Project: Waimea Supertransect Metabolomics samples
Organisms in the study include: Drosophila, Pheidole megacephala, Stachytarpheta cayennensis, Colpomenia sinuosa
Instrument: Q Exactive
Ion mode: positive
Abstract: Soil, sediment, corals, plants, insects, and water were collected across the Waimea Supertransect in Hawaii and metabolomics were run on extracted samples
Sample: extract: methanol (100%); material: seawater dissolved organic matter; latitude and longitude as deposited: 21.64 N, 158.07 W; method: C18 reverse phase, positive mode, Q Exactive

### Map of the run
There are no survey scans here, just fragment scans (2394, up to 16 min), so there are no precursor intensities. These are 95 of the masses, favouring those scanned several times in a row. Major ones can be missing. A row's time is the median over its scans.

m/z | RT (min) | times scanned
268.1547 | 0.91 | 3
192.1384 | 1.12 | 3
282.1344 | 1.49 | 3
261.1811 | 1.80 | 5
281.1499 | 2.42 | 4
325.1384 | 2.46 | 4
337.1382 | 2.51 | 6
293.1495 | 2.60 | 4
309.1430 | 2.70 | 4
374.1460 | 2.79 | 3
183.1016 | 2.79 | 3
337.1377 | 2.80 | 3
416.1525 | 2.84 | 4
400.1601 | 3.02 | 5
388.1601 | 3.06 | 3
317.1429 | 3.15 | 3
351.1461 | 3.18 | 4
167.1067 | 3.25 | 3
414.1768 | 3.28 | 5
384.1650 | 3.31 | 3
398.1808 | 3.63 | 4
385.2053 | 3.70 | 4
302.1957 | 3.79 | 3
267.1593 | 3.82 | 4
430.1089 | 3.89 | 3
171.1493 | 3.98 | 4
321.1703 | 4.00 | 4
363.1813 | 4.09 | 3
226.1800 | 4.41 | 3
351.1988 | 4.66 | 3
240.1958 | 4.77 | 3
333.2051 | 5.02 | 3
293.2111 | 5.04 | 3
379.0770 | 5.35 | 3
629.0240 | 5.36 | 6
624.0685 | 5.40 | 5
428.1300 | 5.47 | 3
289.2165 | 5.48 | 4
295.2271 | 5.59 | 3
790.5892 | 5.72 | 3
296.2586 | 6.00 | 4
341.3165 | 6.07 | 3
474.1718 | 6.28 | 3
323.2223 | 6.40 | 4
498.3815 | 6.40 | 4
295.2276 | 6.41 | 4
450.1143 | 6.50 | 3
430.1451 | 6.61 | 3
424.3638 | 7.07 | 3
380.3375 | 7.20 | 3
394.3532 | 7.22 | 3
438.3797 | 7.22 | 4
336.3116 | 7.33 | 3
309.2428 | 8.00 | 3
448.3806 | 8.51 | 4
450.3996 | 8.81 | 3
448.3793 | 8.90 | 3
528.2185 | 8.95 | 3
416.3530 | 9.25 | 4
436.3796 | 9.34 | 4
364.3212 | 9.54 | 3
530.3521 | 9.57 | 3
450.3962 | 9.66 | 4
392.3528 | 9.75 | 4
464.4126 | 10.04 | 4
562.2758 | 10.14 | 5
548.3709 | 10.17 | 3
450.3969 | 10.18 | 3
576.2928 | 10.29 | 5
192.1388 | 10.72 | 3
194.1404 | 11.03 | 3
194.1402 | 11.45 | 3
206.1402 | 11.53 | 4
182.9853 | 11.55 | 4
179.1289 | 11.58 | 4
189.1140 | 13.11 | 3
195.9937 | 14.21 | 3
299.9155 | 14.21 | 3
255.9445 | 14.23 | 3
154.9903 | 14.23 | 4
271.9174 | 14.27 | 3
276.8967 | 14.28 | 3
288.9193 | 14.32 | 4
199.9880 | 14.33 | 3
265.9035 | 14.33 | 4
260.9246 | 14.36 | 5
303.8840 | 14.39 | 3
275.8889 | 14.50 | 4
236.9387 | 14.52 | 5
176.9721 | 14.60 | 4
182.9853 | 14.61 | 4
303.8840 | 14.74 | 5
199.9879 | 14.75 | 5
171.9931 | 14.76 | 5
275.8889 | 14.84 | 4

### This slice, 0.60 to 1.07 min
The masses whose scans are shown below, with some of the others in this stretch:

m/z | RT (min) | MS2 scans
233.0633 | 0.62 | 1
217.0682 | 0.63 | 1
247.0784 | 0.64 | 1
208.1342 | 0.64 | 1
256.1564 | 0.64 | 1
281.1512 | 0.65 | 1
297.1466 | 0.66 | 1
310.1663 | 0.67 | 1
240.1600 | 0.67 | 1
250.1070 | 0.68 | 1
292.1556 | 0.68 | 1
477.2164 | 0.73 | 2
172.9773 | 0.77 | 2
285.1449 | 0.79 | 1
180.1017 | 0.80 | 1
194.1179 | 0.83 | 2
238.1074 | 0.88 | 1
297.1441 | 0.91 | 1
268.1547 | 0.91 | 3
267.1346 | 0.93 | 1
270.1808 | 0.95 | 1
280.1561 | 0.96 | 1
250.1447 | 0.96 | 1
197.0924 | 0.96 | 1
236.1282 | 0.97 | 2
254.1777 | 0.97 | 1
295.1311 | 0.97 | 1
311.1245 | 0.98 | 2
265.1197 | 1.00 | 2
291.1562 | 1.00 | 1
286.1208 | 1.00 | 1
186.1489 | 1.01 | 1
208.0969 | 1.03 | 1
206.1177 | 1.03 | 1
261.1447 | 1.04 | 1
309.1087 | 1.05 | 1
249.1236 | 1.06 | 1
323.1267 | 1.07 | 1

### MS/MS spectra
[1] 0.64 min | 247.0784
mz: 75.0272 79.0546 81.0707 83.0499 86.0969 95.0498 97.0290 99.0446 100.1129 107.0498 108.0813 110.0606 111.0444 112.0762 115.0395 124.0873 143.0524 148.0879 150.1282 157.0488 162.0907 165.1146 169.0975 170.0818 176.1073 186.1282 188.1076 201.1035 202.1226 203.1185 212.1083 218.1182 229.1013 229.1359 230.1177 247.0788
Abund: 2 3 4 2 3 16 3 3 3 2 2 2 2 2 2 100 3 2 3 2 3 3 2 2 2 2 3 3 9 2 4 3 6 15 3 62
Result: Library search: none. No confident formula. Low-mass fragments fit 95.0498 C6H7O+.

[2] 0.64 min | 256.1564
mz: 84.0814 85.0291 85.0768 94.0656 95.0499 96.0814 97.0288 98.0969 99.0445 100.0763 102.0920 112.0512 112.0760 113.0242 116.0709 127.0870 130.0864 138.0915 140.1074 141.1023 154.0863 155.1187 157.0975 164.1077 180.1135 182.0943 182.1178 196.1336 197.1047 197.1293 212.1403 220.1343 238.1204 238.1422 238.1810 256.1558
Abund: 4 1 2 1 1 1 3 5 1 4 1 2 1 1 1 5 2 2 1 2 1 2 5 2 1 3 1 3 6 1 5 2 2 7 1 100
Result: Best ion formula, uncertain: C13H22NO4+.
Peaks:
- 84.0814: C5H10N+
- 85.0291: C4H5O2+
- 94.0656: C6H8N+
- 95.0499: C6H7O+
- 96.0814: C6H10N+
- 97.0288: C5H5O2+
- 98.0969: C6H12N+
- 99.0445: C5H7O2+
- 100.0763: C5H10NO+
- 102.0920: C5H12NO+
- 112.0760: C6H10NO+
- 113.0242: C5H5O3+
- 116.0709: C5H10NO2+
- 130.0864: C6H12NO2+
- 138.0915: C8H12NO+
- 140.1074: C8H14NO+
- 154.0863: C8H12NO2+
- 164.1077: C10H14NO+
- 182.0943: C10H14O3+•
- 182.1178: C10H16NO2+
- 196.1336: C11H18NO2+
- 197.1047: C10H15NO3+•
- 220.1343: C13H18NO2+
- 238.1204: C13H18O4+•
- 256.1558: C13H22NO4+ (precursor)

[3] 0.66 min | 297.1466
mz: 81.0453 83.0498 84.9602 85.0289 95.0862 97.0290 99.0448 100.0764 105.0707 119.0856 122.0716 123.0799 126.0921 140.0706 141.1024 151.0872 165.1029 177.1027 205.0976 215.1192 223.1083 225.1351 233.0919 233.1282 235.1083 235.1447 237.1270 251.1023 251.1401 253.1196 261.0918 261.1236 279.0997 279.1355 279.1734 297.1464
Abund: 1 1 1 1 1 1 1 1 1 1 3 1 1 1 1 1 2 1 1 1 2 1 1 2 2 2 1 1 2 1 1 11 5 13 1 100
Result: Likely formula C14H20N2O5 ([M+H]+, ion C14H21N2O5+).
Peaks:
- 81.0453: C4H5N2+
- 83.0498: C5H7O+
- 85.0289: C4H5O2+
- 95.0862: C7H11+
- 97.0290: C5H5O2+
- 99.0448: C5H7O2+
- 100.0764: C5H10NO+
- 105.0707: C8H9+
- 119.0856: C9H11+
- 126.0921: C7H12NO+
- 140.0706: C7H10NO2+
- 141.1024: C7H13N2O+
- 151.0872: C8H11N2O+
- 165.1029: C9H13N2O+
- 177.1027: C10H13N2O+
- 205.0976: C11H13N2O2+
- 215.1192: C13H15N2O+
- 223.1083: C11H15N2O3+
- 235.1083: C12H15N2O3+
- 235.1447: C13H19N2O2+
- 251.1401: C13H19N2O3+
- 253.1196: C12H17N2O4+
- 261.1236: C14H17N2O3+
- 279.1355: C14H19N2O4+
- 297.1464: C14H21N2O5+ (precursor)

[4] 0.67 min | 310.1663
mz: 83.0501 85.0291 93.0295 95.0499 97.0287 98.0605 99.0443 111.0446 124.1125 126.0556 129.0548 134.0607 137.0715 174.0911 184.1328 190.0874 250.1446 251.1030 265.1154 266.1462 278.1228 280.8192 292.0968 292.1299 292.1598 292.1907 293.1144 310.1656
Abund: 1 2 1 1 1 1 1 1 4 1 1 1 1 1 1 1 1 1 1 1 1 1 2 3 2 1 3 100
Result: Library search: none. No confident formula. Low-mass fragments fit 137.0715 C7H9N2O+, 126.0556 C6H8NO2+, 124.1125 C8H14N+, 111.0446 C6H7O2+, 99.0443 C5H7O2+, 98.0605 C5H8NO+, 97.0287 C5H5O2+, 95.0499 C6H7O+, 85.0291 C4H5O2+, 83.0501 C5H7O+.

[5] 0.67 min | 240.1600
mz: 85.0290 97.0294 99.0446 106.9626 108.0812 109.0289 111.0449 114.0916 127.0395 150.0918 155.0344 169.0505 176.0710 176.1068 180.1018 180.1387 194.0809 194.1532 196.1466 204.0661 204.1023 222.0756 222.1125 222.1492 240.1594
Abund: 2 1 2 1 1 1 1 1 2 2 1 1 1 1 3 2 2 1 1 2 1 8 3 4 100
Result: Best ion formula, uncertain: C13H22NO3+.
Peaks:
- 85.0290: C4H5O2+
- 97.0294: C5H5O2+
- 99.0446: C5H7O2+
- 108.0812: C7H10N+
- 109.0289: C6H5O2+
- 111.0449: C6H7O2+
- 114.0916: C6H12NO+
- 127.0395: C6H7O3+
- 150.0918: C9H12NO+
- 176.1068: C11H14NO+
- 180.1018: C10H14NO2+
- 180.1387: C11H18NO+
- 222.1492: C13H20NO2+
- 240.1594: C13H22NO3+ (precursor)
Chance of each structure for C13H21NO3 [M+H]+:
- isoetharine, CCC(NC(C)C)C(O)c1ccc(O)c(O)c1, p=43%
- something else, p=57%

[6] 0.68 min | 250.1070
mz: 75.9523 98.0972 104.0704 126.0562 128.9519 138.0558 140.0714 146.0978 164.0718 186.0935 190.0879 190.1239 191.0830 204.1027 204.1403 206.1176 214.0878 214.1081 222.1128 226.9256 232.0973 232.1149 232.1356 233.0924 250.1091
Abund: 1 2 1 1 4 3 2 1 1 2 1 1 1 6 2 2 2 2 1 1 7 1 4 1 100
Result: Best ion formula, uncertain: C13H16NO4+.
Peaks:
- 98.0972: C6H12N+
- 104.0704: C4H10NO2+
- 126.0562: C6H8NO2+
- 138.0558: C7H8NO2+
- 140.0714: C7H10NO2+
- 146.0978: C10H12N+
- 164.0718: C9H10NO2+
- 190.0879: C11H12NO2+
- 204.1027: C12H14NO2+
- 206.1176: C12H16NO2+
- 214.0878: C13H12NO2+
- 222.1128: C12H16NO3+
- 232.0973: C13H14NO3+
- 250.1091: C13H16NO4+ (precursor)

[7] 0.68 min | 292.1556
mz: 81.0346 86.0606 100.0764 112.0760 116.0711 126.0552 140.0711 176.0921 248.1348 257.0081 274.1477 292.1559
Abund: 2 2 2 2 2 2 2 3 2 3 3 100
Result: Best ion formula, uncertain: C16H22NO4+. A better scan would help confirm this.
Peaks:
- 81.0346: C5H5O+
- 86.0606: C4H8NO+
- 100.0764: C5H10NO+
- 112.0760: C6H10NO+
- 116.0711: C5H10NO2+
- 126.0552: C6H8NO2+
- 140.0711: C7H10NO2+
- 176.0921: C7H14NO4+
- 292.1559: C16H22NO4+ (precursor)

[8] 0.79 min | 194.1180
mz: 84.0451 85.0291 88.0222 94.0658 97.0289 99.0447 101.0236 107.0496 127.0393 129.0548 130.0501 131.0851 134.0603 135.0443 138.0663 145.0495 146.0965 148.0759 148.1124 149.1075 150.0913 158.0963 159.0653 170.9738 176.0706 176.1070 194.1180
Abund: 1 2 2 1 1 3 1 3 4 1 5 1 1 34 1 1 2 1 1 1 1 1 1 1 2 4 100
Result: Likely formula C11H15NO2 ([M+H]+, ion C11H16NO2+).
Peaks:
- 85.0291: C4H5O2+
- 99.0447: C5H7O2+
- 107.0496: C7H7O+
- 135.0443: C8H7O2+
- 146.0965: C10H12N+
- 176.1070: C11H14NO+
- 194.1180: C11H16NO2+ (precursor)
Chance of each structure for C11H15NO2 [M+H]+:
- 2-phenyl-2-(propylamino)acetic acid, CCCNC(C(=O)O)c1ccccc1, p=13%
- 2-phenyl-2-(trimethylazaniumyl)acetate, C[N+](C)(C)C(C(=O)[O-])c1ccccc1, p=7%
- something else, p=80%

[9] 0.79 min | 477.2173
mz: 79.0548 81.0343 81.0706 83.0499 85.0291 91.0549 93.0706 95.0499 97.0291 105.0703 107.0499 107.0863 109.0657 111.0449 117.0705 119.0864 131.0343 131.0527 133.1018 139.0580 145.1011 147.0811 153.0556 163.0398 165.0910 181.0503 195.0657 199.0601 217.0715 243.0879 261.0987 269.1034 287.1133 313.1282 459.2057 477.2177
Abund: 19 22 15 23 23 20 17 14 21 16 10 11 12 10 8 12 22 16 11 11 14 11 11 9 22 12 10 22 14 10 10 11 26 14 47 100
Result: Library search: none. No confident formula. Low-mass fragments fit 153.0556 C8H9O3+, 133.1018 C10H13+, 119.0864 C9H11+, 117.0705 C9H9+, 111.0449 C6H7O2+, 109.0657 C7H9O+, 107.0863 C8H11+, 107.0499 C7H7O+, 105.0703 C8H9+, 97.0291 C5H5O2+, 95.0499 C6H7O+, 93.0706 C7H9+, 91.0549 C7H7+, 85.0291 C4H5O2+, 83.0499 C5H7O+, 81.0706 C6H9+, 81.0343 C5H5O+, 79.0548 C6H7+.

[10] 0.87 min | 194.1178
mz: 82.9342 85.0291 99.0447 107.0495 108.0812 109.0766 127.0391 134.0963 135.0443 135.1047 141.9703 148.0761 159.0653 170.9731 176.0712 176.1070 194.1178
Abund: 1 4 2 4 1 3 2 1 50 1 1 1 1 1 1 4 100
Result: Composition C11H16NO2+; not identified further.
Peaks:
- 85.0291: C4H5O2+
- 99.0447: C5H7O2+
- 107.0495: C7H7O+
- 135.0443: C8H7O2+
- 176.1070: C11H14NO+
- 194.1178: C11H16NO2+ (precursor)

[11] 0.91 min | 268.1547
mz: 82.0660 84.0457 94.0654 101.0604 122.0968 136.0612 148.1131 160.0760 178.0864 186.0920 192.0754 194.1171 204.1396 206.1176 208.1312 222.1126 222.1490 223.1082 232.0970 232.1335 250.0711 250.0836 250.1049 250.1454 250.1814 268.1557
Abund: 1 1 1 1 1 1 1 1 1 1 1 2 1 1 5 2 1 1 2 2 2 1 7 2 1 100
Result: Best ion formula, uncertain: C14H22NO4+.

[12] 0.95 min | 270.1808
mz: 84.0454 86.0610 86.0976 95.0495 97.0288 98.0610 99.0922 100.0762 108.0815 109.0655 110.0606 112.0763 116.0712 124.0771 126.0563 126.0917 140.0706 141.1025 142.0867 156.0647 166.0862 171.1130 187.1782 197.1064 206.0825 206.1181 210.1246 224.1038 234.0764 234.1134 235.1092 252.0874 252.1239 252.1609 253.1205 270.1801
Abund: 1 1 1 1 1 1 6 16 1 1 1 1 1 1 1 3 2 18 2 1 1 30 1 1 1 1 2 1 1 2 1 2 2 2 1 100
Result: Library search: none. Ranked ion formulas (unconfirmed): C13H24N3O3+, score 0.22. Low-mass fragments fit 142.0867 C7H12NO2+, 126.0917 C7H12NO+, 100.0762 C5H10NO+, 99.0922 C5H11N2+.

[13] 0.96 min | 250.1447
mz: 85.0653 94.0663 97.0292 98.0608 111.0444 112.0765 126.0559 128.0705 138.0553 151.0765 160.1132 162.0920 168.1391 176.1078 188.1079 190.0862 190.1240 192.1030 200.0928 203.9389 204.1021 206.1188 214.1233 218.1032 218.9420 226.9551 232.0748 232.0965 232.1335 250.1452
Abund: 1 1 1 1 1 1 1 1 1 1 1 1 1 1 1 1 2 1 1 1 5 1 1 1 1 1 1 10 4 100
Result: Composition C14H20NO3+; not identified further.
Peaks:
- 85.0653: C5H9O+
- 94.0663: C6H8N+
- 97.0292: C5H5O2+
- 98.0608: C5H8NO+
- 111.0444: C6H7O2+
- 112.0765: C6H10NO+
- 126.0559: C6H8NO2+
- 128.0705: C6H10NO2+
- 138.0553: C7H8NO2+
- 151.0765: C9H11O2+
- 160.1132: C11H14N+
- 162.0920: C10H12NO+
- 168.1391: C10H18NO+
- 176.1078: C11H14NO+
- 188.1079: C12H14NO+
- 190.0862: C11H12NO2+
- 190.1240: C12H16NO+
- 192.1030: C11H14NO2+
- 204.1021: C12H14NO2+
- 206.1188: C12H16NO2+
- 214.1233: C14H16NO+
- 232.1335: C14H18NO2+
- 250.1452: C14H20NO3+ (precursor)

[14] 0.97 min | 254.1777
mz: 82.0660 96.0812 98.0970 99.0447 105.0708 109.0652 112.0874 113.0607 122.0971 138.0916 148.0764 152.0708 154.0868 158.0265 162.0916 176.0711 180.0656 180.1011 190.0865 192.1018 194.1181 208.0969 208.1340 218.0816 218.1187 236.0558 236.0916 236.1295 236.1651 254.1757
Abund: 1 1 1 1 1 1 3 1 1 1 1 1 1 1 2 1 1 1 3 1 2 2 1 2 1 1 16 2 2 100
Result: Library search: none. No confident formula. Low-mass fragments fit 105.0708 C8H9+.

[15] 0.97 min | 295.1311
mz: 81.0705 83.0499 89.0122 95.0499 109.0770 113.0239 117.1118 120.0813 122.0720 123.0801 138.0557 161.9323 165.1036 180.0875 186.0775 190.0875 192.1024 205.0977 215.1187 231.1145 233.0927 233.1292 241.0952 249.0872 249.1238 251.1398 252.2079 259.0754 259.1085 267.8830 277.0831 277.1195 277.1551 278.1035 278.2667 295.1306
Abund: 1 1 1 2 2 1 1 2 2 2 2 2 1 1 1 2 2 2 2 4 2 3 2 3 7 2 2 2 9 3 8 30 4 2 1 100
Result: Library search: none. No confident formula. Low-mass fragments fit 138.0557 C7H8NO2+, 122.0720 C6H8N3+, 120.0813 C8H10N+, 109.0770 C6H9N2+, 95.0499 C6H7O+.

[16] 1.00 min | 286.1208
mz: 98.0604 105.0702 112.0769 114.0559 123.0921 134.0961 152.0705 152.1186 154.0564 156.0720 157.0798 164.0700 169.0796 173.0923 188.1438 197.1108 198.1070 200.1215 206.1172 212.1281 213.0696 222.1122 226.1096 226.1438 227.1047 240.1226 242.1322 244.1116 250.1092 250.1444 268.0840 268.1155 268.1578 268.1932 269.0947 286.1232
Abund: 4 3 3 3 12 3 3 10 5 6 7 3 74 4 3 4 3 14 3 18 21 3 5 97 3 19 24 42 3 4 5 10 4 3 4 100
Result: Likely formula C12H19N3O3S ([M+H]+, ion C12H20N3O3S+).
Peaks:
- 98.0604: C5H8NO+
- 123.0921: C7H11N2+
- 152.1186: C8H14N3+
- 157.0798: C7H13N2S+
- 169.0796: C8H13N2S+
- 197.1108: C10H17N2S+
- 200.1215: C9H18N3S+
- 212.1281: C11H18NO3+
- 213.0696: C9H13N2O2S+
- 226.1438: C12H20NO3+
- 242.1322: C11H20N3OS+
- 244.1116: C10H18N3O2S+
- 286.1232: C12H20N3O3S+ (precursor)
Chance of each structure for C12H19N3O3S [M+H]+:
- CSc1c(CC(C(=O)[O-])N(C)C(C)=O)[n+](C)cn1C (in silico), p=20%
- something else, p=80%

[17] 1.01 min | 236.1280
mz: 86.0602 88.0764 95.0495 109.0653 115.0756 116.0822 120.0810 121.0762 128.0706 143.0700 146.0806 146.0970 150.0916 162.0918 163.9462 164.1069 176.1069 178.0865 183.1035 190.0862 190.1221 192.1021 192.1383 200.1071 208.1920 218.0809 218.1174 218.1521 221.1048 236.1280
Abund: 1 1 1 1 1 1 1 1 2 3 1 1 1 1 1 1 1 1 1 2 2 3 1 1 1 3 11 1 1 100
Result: Likely formula C13H17NO3 ([M+H]+, ion C13H18NO3+).
Peaks:
- 86.0602: C4H8NO+
- 88.0764: C4H10NO+
- 95.0495: C6H7O+
- 109.0653: C7H9O+
- 115.0756: C6H11O2+
- 120.0810: C8H10N+
- 128.0706: C6H10NO2+
- 143.0700: C7H11O3+
- 146.0970: C10H12N+
- 150.0916: C9H12NO+
- 162.0918: C10H12NO+
- 164.1069: C10H14NO+
- 176.1069: C11H14NO+
- 178.0865: C10H12NO2+
- 190.0862: C11H12NO2+
- 192.1021: C11H14NO2+
- 192.1383: C12H18NO+
- 200.1071: C13H14NO+
- 221.1048: C12H15NO3+•
- 236.1280: C13H18NO3+ (precursor)

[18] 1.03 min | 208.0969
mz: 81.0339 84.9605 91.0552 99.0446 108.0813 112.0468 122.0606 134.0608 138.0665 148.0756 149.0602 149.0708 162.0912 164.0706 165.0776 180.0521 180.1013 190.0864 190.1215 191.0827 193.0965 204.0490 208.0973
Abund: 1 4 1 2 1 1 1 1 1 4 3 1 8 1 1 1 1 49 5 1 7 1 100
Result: Likely formula C11H13NO3 ([M+H]+, ion C11H14NO3+).
Peaks:
- 148.0756: C9H10NO+
- 149.0602: C9H9O2+
- 162.0912: C10H12NO+
- 190.0864: C11H12NO2+
- 208.0973: C11H14NO3+ (precursor)

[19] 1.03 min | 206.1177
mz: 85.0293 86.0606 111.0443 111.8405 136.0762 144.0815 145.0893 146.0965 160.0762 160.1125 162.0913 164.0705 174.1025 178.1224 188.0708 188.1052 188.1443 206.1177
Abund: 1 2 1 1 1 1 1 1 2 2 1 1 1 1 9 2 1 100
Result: Composition C12H16NO2+; not identified further.

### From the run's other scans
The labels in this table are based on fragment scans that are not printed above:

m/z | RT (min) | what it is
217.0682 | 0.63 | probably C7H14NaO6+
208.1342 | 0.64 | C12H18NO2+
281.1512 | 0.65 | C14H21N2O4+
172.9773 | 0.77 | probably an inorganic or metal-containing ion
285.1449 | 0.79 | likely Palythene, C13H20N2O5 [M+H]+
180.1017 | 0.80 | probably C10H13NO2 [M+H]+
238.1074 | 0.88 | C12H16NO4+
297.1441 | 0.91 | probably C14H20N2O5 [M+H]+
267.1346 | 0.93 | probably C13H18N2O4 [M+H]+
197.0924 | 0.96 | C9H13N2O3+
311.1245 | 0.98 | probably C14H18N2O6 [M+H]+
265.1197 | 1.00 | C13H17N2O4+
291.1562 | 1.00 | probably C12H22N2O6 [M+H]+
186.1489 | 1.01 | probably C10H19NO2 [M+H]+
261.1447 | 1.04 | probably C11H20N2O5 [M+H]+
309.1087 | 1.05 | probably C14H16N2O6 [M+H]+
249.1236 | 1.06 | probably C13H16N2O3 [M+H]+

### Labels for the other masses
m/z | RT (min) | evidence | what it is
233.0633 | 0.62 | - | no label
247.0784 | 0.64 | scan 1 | no label
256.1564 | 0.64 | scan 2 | tentatively C13H22NO4+
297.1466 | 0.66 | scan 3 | probably C14H20N2O5 [M+H]+
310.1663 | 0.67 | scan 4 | no label
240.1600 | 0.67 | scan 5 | tentatively C13H22NO3+
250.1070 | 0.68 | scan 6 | tentatively C13H16NO4+
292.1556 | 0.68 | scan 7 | tentatively C16H22NO4+
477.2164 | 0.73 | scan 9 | no label
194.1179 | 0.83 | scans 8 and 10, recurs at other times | probably C11H15NO2 [M+H]+ (perhaps background, or a peak's tail)
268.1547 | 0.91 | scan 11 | tentatively C14H22NO4+
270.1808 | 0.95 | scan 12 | no label
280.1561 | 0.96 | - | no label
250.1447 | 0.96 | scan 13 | C14H20NO3+
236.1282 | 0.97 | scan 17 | probably C13H17NO3 [M+H]+
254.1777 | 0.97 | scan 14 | no label
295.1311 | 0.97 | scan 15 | no label
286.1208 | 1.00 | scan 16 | probably C12H19N3O3S [M+H]+
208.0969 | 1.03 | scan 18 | probably C11H13NO3 [M+H]+
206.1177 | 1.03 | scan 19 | probably C12H16NO2+
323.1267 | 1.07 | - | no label